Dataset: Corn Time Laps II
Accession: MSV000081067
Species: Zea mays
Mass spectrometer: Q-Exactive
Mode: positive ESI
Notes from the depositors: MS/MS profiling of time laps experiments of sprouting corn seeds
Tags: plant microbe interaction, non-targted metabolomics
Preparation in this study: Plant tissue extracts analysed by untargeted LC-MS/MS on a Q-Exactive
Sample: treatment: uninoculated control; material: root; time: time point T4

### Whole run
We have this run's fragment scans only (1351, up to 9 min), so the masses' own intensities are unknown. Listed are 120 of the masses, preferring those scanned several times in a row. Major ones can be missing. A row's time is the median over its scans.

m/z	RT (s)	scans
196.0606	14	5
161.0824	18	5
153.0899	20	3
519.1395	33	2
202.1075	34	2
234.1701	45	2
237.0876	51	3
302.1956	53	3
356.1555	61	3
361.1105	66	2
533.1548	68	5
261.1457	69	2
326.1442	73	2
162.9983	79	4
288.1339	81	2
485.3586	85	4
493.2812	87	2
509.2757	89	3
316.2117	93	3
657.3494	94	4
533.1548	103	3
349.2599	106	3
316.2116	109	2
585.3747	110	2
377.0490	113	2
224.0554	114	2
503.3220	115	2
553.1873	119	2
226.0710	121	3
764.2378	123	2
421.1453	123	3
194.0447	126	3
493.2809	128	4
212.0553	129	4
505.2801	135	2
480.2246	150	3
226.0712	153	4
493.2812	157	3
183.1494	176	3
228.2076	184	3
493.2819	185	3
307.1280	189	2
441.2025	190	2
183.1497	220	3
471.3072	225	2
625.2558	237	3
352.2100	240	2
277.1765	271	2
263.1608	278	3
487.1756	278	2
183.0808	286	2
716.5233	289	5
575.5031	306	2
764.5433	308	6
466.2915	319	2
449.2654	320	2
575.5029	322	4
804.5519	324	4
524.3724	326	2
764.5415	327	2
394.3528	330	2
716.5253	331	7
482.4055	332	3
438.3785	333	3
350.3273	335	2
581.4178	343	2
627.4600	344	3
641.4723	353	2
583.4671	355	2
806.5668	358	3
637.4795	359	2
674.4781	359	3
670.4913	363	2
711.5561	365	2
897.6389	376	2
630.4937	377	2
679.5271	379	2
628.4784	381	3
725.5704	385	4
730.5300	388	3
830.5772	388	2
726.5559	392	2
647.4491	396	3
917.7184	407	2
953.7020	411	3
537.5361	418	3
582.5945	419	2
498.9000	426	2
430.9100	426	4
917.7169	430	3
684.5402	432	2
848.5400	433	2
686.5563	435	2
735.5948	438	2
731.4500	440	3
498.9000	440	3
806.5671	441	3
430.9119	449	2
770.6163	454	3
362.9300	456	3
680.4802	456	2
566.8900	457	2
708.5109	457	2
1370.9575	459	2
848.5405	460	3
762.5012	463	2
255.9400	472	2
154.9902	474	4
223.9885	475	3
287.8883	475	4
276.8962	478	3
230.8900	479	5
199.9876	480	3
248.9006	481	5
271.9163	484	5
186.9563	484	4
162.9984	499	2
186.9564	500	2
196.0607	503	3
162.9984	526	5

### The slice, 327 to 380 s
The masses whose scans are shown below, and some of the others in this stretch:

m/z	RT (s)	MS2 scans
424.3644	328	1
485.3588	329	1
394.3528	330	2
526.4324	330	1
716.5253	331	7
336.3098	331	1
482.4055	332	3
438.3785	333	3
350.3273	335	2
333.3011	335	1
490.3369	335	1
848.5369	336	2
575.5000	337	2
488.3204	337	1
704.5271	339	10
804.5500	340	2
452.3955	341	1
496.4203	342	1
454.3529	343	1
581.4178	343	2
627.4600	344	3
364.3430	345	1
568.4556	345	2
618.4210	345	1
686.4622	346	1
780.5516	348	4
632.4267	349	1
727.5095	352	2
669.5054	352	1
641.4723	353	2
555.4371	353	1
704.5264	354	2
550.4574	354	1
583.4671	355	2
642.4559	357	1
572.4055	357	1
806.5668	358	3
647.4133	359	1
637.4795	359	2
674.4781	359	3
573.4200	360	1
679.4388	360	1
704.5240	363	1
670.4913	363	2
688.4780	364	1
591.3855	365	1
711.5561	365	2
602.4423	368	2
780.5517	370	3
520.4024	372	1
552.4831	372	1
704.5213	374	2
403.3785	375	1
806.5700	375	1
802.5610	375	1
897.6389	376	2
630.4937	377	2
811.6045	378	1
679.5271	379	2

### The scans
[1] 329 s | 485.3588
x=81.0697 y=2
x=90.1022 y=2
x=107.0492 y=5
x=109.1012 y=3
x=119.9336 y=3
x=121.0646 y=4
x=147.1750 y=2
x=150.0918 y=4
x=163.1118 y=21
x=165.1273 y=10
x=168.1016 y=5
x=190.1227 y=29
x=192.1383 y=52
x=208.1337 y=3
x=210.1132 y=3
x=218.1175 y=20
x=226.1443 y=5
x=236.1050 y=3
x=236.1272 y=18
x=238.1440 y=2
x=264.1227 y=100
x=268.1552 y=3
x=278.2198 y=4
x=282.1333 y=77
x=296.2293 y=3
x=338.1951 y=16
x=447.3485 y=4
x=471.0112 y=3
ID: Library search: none. Formula candidates: C26H49N2O6+, score 0.24.

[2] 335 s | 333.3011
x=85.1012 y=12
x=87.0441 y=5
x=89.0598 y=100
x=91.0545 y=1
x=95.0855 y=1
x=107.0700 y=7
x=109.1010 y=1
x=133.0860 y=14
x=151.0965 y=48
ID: [M+H]+ of C19H40O4; a weak lead is 2-[2-(2-tridecoxyethoxy)ethoxy]ethanol, CCCCCCCCCCCCCOCCOCCOCCO or something close to it. Class: Organooxygen compounds.
Fragment ions:
- 151.0965 C6H15O4+
- 107.0700 C4H11O3+
- 87.0441 C4H7O2+
- 85.1012 C6H13+

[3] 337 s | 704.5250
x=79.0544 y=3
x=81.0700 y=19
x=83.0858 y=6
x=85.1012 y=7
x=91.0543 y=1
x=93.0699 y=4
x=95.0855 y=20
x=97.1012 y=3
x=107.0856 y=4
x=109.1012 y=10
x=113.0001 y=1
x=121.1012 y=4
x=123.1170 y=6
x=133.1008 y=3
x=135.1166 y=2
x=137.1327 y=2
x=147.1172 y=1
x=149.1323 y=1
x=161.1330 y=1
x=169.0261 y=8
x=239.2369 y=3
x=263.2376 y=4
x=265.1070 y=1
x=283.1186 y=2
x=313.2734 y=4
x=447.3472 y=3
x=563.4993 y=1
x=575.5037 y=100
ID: Ion formula C38H75NO8P+; adduct and structure open.
Fragment ions:
- 575.5037 C37H67O4+
- 169.0261 C4H10O5P+
- 123.1170 C9H15+
- 109.1012 C8H13+
- 95.0855 C7H11+
- 85.1012 C6H13+
- 83.0858 C6H11+
- 81.0700 C6H9+

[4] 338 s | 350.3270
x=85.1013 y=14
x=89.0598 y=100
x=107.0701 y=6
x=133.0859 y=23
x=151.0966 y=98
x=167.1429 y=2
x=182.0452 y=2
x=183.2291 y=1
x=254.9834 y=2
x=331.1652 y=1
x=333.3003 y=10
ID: Comes out with scan 2, and the two masses fit one molecule, C19H40O4, as [M+H]+ there and [M+NH4]+ here. So this ion is probably C19H44NO4+.
Possible structures for C19H40O4 [M+NH4]+ (probability):
- 2-[2-(2-tridecoxyethoxy)ethoxy]ethanol, CCCCCCCCCCCCCOCCOCCOCCO: 0.50
- 2-[2-(2-tridecan-2-yloxyethoxy)ethoxy]ethanol, CCCCCCCCCCCC(C)OCCOCCOCCO: 0.09
- something else: 0.41
Fragment ions:
- 333.3003 C19H41O4+
- 151.0966 C6H15O4+
- 107.0701 C4H11O3+
- 85.1013 C6H13+

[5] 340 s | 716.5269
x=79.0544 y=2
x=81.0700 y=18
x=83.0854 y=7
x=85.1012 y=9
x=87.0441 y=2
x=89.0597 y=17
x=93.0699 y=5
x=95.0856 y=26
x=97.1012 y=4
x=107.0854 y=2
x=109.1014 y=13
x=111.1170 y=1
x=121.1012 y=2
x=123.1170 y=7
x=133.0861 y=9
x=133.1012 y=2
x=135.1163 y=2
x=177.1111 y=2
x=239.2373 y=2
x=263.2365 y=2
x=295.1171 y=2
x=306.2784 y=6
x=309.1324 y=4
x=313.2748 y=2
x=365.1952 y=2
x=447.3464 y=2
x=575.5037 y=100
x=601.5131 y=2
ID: Level 3: PE 34:2 | C39H74NO8P | [M+H]+.
Fragment ions:
- 575.5037 C37H67O4+
- 306.2784 C20H36NO+
- 123.1170 C9H15+
- 109.1014 C8H13+
- 97.1012 C7H13+
- 95.0856 C7H11+
- 93.0699 C7H9+
- 85.1012 C6H13+
- 83.0854 C6H11+
- 81.0700 C6H9+

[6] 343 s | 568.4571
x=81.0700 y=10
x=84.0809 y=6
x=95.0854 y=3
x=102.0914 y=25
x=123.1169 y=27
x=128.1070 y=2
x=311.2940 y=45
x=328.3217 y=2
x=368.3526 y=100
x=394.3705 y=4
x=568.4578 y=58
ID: Ion formula C33H62NO6+; adduct and structure open. Class: Fatty Acyls.
Fragment ions:
- 568.4578 C33H62NO6+ precursor
- 368.3526 C23H46NO2+
- 311.2940 C20H39O2+
- 123.1169 C9H15+
- 102.0914 C5H12NO+
- 84.0809 C5H10N+
- 81.0700 C6H9+

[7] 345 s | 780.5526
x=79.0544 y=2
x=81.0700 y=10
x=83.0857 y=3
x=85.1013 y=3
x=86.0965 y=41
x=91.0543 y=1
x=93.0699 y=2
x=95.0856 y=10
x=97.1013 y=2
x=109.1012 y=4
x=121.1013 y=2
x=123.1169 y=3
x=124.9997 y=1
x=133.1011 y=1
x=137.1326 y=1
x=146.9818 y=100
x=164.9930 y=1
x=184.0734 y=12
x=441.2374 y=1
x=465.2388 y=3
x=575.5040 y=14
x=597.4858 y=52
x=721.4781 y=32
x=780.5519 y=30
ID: Likely formula C42H80NO8P ([M+Na]+, ion C42H80NNaO8P+).
Fragment ions:
- 780.5519 C42H80NNaO8P+ precursor
- 721.4781 C39H71NaO8P+
- 146.9818 C2H5NaO4P+
- 109.1012 C8H13+
- 95.0856 C7H11+
- 86.0965 C5H12N+
- 81.0700 C6H9+

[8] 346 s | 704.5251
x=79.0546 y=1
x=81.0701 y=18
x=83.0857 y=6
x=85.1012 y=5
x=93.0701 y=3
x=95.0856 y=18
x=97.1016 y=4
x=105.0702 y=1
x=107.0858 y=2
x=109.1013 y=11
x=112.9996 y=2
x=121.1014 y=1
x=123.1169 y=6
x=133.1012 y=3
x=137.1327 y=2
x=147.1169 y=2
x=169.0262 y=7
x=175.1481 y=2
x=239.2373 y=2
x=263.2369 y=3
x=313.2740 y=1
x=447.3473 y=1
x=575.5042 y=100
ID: Ion formula C38H75NO8P+; adduct and structure open. Class: Glycerophospholipids.
Fragment ions:
- 575.5042 C37H67O4+
- 169.0262 C4H10O5P+
- 123.1169 C9H15+
- 109.1013 C8H13+
- 95.0856 C7H11+
- 85.1012 C6H13+
- 83.0857 C6H11+
- 81.0701 C6H9+

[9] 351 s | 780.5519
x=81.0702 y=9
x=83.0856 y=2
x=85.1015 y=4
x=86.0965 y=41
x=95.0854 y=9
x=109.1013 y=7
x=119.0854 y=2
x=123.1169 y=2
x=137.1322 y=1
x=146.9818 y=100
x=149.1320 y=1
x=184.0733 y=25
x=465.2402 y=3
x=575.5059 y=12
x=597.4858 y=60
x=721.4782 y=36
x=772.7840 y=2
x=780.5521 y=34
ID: Likely formula C42H80NO8P ([M+Na]+, ion C42H80NNaO8P+). Class: Glycerophospholipids.
Fragment ions:
- 780.5521 C42H80NNaO8P+ precursor
- 721.4782 C39H71NaO8P+
- 146.9818 C2H5NaO4P+
- 109.1013 C8H13+
- 95.0854 C7H11+
- 86.0965 C5H12N+
- 85.1015 C6H13+
- 81.0702 C6H9+

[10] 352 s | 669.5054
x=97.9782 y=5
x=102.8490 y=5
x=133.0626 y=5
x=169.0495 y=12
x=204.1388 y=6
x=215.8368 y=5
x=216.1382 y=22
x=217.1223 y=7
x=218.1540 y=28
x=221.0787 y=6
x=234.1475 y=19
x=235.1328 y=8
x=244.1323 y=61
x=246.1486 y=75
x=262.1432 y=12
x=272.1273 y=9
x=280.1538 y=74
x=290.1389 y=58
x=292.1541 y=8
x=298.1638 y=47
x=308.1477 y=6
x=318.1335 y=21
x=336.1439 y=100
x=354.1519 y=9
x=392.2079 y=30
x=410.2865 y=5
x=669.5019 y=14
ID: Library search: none. Formula candidates: C37H69N2O8+, score 0.28.

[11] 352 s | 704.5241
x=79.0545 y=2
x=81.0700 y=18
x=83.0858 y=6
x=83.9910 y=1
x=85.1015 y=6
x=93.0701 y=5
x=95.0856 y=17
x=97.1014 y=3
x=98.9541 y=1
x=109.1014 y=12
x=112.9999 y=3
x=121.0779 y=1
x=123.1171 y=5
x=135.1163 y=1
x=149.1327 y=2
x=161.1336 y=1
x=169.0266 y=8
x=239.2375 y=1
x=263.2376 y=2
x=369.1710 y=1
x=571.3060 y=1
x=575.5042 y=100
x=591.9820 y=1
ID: Ion formula C38H75NO8P+; adduct and structure open. Class: Glycerophospholipids.
Fragment ions:
- 575.5042 C37H67O4+
- 169.0266 C4H10O5P+
- 123.1171 C9H15+
- 109.1014 C8H13+
- 95.0856 C7H11+
- 93.0701 C7H9+
- 85.1015 C6H13+
- 83.0858 C6H11+
- 81.0700 C6H9+

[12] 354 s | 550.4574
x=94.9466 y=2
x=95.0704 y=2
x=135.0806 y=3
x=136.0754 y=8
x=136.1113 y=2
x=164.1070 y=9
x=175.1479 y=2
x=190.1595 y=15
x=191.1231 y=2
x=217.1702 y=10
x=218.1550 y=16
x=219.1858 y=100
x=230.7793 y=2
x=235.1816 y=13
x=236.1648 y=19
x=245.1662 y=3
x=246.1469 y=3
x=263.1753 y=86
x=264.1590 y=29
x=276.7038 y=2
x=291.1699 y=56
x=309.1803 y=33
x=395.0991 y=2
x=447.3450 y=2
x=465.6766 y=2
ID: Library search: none. Formula candidates: C32H60N3O4+, score 0.24.

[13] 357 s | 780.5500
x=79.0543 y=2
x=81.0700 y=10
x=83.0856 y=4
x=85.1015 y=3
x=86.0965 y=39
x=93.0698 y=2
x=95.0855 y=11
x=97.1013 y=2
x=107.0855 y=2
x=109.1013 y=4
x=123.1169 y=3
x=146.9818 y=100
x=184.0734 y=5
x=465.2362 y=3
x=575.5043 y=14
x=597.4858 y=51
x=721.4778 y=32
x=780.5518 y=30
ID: Likely formula C42H80NO8P ([M+Na]+, ion C42H80NNaO8P+). Class: Glycerophospholipids.
Fragment ions:
- 780.5518 C42H80NNaO8P+ precursor
- 721.4778 C39H71NaO8P+
- 146.9818 C2H5NaO4P+
- 109.1013 C8H13+
- 95.0855 C7H11+
- 86.0965 C5H12N+
- 81.0700 C6H9+

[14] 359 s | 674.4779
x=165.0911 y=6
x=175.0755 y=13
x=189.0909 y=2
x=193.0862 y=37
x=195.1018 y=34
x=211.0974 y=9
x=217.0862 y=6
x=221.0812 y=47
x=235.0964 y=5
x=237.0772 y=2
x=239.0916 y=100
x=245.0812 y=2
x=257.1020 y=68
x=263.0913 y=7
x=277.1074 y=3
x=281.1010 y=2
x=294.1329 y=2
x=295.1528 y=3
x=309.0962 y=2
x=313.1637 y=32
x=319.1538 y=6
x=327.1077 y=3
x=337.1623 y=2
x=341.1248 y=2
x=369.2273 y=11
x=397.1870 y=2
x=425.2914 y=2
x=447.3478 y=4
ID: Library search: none. Formula candidates: C36H69NO8P+, score 0.44.

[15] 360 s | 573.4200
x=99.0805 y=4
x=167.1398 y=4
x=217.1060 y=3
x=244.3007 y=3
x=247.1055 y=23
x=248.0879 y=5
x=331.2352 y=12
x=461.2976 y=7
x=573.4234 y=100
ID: Tentative composition C32H58N2NaO5+.
Fragment ions:
- 573.4234 C32H58N2NaO5+ precursor
- 461.2976 C24H42N2NaO5+
- 331.2352 C18H32N2NaO2+
- 247.1055 C11H16N2NaO3+
- 217.1060 C10H17O5+
- 167.1398 C9H20NaO+
- 99.0805 C6H11O+

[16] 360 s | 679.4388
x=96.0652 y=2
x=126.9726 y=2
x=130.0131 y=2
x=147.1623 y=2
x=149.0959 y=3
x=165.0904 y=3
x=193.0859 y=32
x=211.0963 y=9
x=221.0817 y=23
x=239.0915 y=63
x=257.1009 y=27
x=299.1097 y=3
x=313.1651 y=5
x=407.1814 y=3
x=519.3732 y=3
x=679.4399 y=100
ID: Tentative composition C36H64NaO10+.
Fragment ions:
- 679.4399 C36H64NaO10+ precursor
- 313.1651 C16H25O6+
- 299.1097 C12H20NaO7+
- 239.0915 C12H15O5+
- 221.0817 C12H13O4+
- 211.0963 C11H15O4+
- 193.0859 C11H13O3+
- 165.0904 C10H13O2+
- 149.0959 C10H13O+

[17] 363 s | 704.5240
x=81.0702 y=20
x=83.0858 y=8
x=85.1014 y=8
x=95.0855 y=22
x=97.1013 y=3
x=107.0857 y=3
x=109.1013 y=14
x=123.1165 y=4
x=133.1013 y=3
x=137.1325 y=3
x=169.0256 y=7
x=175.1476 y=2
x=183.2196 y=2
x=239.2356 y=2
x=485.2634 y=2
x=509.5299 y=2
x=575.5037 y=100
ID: Ion formula C38H75NO8P+; adduct and structure open. Class: Glycerophospholipids.
Fragment ions:
- 575.5037 C37H67O4+
- 169.0256 C4H10O5P+
- 123.1165 C9H15+
- 109.1013 C8H13+
- 95.0855 C7H11+
- 85.1014 C6H13+
- 83.0858 C6H11+
- 81.0702 C6H9+

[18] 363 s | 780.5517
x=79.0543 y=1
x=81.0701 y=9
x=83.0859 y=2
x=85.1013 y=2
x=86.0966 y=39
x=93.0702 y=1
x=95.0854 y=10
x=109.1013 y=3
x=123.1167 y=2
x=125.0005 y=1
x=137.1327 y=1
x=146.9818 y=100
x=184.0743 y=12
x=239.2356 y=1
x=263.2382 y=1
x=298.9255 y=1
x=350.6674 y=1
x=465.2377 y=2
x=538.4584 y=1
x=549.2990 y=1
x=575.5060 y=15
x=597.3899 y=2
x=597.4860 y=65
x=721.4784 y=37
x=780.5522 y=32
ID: Likely formula C42H80NO8P ([M+Na]+, ion C42H80NNaO8P+).
Fragment ions:
- 780.5522 C42H80NNaO8P+ precursor
- 721.4784 C39H71NaO8P+
- 146.9818 C2H5NaO4P+
- 95.0854 C7H11+
- 86.0966 C5H12N+
- 81.0701 C6H9+

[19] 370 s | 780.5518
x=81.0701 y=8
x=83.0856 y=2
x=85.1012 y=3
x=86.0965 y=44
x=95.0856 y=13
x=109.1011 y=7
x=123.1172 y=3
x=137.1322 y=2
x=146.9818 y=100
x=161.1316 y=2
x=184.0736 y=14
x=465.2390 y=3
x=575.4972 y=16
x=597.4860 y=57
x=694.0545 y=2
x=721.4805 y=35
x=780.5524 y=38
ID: Likely formula C42H80NO8P ([M+Na]+, ion C42H80NNaO8P+).
Fragment ions:
- 780.5524 C42H80NNaO8P+ precursor
- 721.4805 C39H71NaO8P+
- 146.9818 C2H5NaO4P+
- 109.1011 C8H13+
- 95.0856 C7H11+
- 86.0965 C5H12N+
- 81.0701 C6H9+

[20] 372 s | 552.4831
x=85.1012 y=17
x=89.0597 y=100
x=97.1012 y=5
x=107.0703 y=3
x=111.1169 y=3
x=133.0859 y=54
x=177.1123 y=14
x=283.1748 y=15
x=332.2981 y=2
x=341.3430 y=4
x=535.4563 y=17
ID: [M+NH4]+ of C30H62O7; a weak lead is CCCCCCCCCCCCCCCCCCOCCOCCOCCOCCOCCOCCO or something close to it.
Fragment ions:
- 535.4563 C30H63O7+
- 283.1748 C12H27O7+
- 97.1012 C7H13+
- 85.1012 C6H13+

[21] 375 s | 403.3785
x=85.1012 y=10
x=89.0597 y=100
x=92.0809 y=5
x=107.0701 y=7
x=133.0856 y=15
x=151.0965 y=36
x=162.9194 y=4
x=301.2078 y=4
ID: [M+H]+ of C24H50O4; a weak lead is 2-[2-(2-octadecoxyethoxy)ethoxy]ethanol, CCCCCCCCCCCCCCCCCCOCCOCCOCCO or something close to it.
Fragment ions:
- 151.0965 C6H15O4+
- 107.0701 C4H11O3+
- 85.1012 C6H13+

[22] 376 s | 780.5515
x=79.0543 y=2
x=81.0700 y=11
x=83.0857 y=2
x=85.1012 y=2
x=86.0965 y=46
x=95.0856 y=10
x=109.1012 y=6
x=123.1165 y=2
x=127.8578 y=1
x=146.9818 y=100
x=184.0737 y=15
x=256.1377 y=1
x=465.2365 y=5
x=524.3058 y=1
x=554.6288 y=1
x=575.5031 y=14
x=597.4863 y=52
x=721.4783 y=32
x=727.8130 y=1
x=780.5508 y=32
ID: Likely formula C42H80NO8P ([M+Na]+, ion C42H80NNaO8P+). Class: Glycerophospholipids.
Fragment ions:
- 780.5508 C42H80NNaO8P+ precursor
- 721.4783 C39H71NaO8P+
- 465.2365 C23H39NaO6P+
- 146.9818 C2H5NaO4P+
- 109.1012 C8H13+
- 95.0856 C7H11+
- 86.0965 C5H12N+
- 81.0700 C6H9+

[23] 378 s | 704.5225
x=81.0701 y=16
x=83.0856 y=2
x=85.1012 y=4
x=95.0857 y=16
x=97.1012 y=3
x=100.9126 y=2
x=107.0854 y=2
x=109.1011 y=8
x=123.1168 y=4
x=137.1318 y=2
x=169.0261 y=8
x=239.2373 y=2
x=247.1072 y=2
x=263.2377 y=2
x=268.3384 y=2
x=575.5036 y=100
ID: Ion formula C38H75NO8P+; adduct and structure open.
Fragment ions:
- 575.5036 C37H67O4+
- 169.0261 C4H10O5P+
- 109.1011 C8H13+
- 95.0857 C7H11+
- 81.0701 C6H9+

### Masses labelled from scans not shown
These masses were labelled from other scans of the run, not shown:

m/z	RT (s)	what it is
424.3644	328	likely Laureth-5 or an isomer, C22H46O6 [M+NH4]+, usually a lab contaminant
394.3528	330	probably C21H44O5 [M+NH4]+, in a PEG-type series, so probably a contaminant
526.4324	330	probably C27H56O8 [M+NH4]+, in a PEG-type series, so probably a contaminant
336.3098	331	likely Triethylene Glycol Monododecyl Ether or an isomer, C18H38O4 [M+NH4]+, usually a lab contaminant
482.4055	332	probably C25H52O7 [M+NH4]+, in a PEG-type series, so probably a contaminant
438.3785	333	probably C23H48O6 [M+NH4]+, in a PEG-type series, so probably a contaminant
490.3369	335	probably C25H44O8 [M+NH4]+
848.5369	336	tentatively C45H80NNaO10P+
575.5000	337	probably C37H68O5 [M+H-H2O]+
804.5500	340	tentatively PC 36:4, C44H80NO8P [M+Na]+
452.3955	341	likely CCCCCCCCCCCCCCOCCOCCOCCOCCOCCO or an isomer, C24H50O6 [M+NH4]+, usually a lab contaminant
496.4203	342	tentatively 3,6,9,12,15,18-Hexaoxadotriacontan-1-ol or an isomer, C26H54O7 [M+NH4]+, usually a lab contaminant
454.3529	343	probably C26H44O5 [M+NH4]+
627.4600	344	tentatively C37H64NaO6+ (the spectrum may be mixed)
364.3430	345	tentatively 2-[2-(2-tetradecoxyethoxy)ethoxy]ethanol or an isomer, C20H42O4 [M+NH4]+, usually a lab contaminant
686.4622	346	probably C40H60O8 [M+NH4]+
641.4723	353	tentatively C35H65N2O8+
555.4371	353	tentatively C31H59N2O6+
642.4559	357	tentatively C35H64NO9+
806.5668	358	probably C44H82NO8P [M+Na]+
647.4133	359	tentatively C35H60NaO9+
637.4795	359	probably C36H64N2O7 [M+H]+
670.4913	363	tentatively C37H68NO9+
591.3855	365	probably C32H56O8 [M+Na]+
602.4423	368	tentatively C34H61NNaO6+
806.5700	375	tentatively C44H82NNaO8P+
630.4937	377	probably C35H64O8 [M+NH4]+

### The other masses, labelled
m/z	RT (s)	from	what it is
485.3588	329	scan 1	not assigned
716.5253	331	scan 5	PE 34:2, C39H74NO8P [M+H]+
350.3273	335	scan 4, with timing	probably [M+NH4]+ of the molecule that gives 333.3011 (tentatively 2-[2-(2-tridecoxyethoxy)ethoxy]ethanol or an isomer), usually a lab contaminant
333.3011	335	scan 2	tentatively 2-[2-(2-tridecoxyethoxy)ethoxy]ethanol or an isomer, C19H40O4 [M+H]+, usually a lab contaminant
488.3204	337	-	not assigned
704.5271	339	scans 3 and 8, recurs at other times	C38H75NO8P+ (perhaps background, or a peak's tail)
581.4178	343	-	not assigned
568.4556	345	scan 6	C33H62NO6+
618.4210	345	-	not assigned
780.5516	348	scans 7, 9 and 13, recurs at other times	probably C42H80NO8P [M+Na]+ (perhaps background, or a peak's tail)
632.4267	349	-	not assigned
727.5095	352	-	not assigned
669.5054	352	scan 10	not assigned
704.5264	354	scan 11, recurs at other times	C38H75NO8P+ (perhaps background, or a peak's tail)
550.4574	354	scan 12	not assigned
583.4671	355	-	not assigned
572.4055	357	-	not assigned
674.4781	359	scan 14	not assigned
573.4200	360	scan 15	tentatively C32H58N2NaO5+
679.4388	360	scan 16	tentatively C36H64NaO10+
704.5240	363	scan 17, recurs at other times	C38H75NO8P+ (perhaps background, or a peak's tail)
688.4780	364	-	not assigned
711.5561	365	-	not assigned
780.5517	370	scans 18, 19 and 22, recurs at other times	probably C42H80NO8P [M+Na]+ (perhaps background, or a peak's tail)
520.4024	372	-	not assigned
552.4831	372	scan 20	tentatively CCCCCCCCCCCCCCCCCCOCCOCCOCCOCCOCCOCCO or an isomer, C30H62O7 [M+NH4]+, usually a lab contaminant
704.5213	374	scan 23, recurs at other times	C38H75NO8P+ (perhaps background, or a peak's tail)
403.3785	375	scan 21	tentatively 2-[2-(2-octadecoxyethoxy)ethoxy]ethanol or an isomer, C24H50O4 [M+H]+, usually a lab contaminant
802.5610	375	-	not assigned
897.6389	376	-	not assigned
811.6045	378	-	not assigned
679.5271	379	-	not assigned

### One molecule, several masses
- At 335 s, 2 masses probably come from one molecule, tentatively 2-[2-(2-tridecoxyethoxy)ethoxy]ethanol or an isomer (C19H40O4), usually a lab contaminant: 333.3011 [M+H]+ and 350.3273 [M+NH4]+.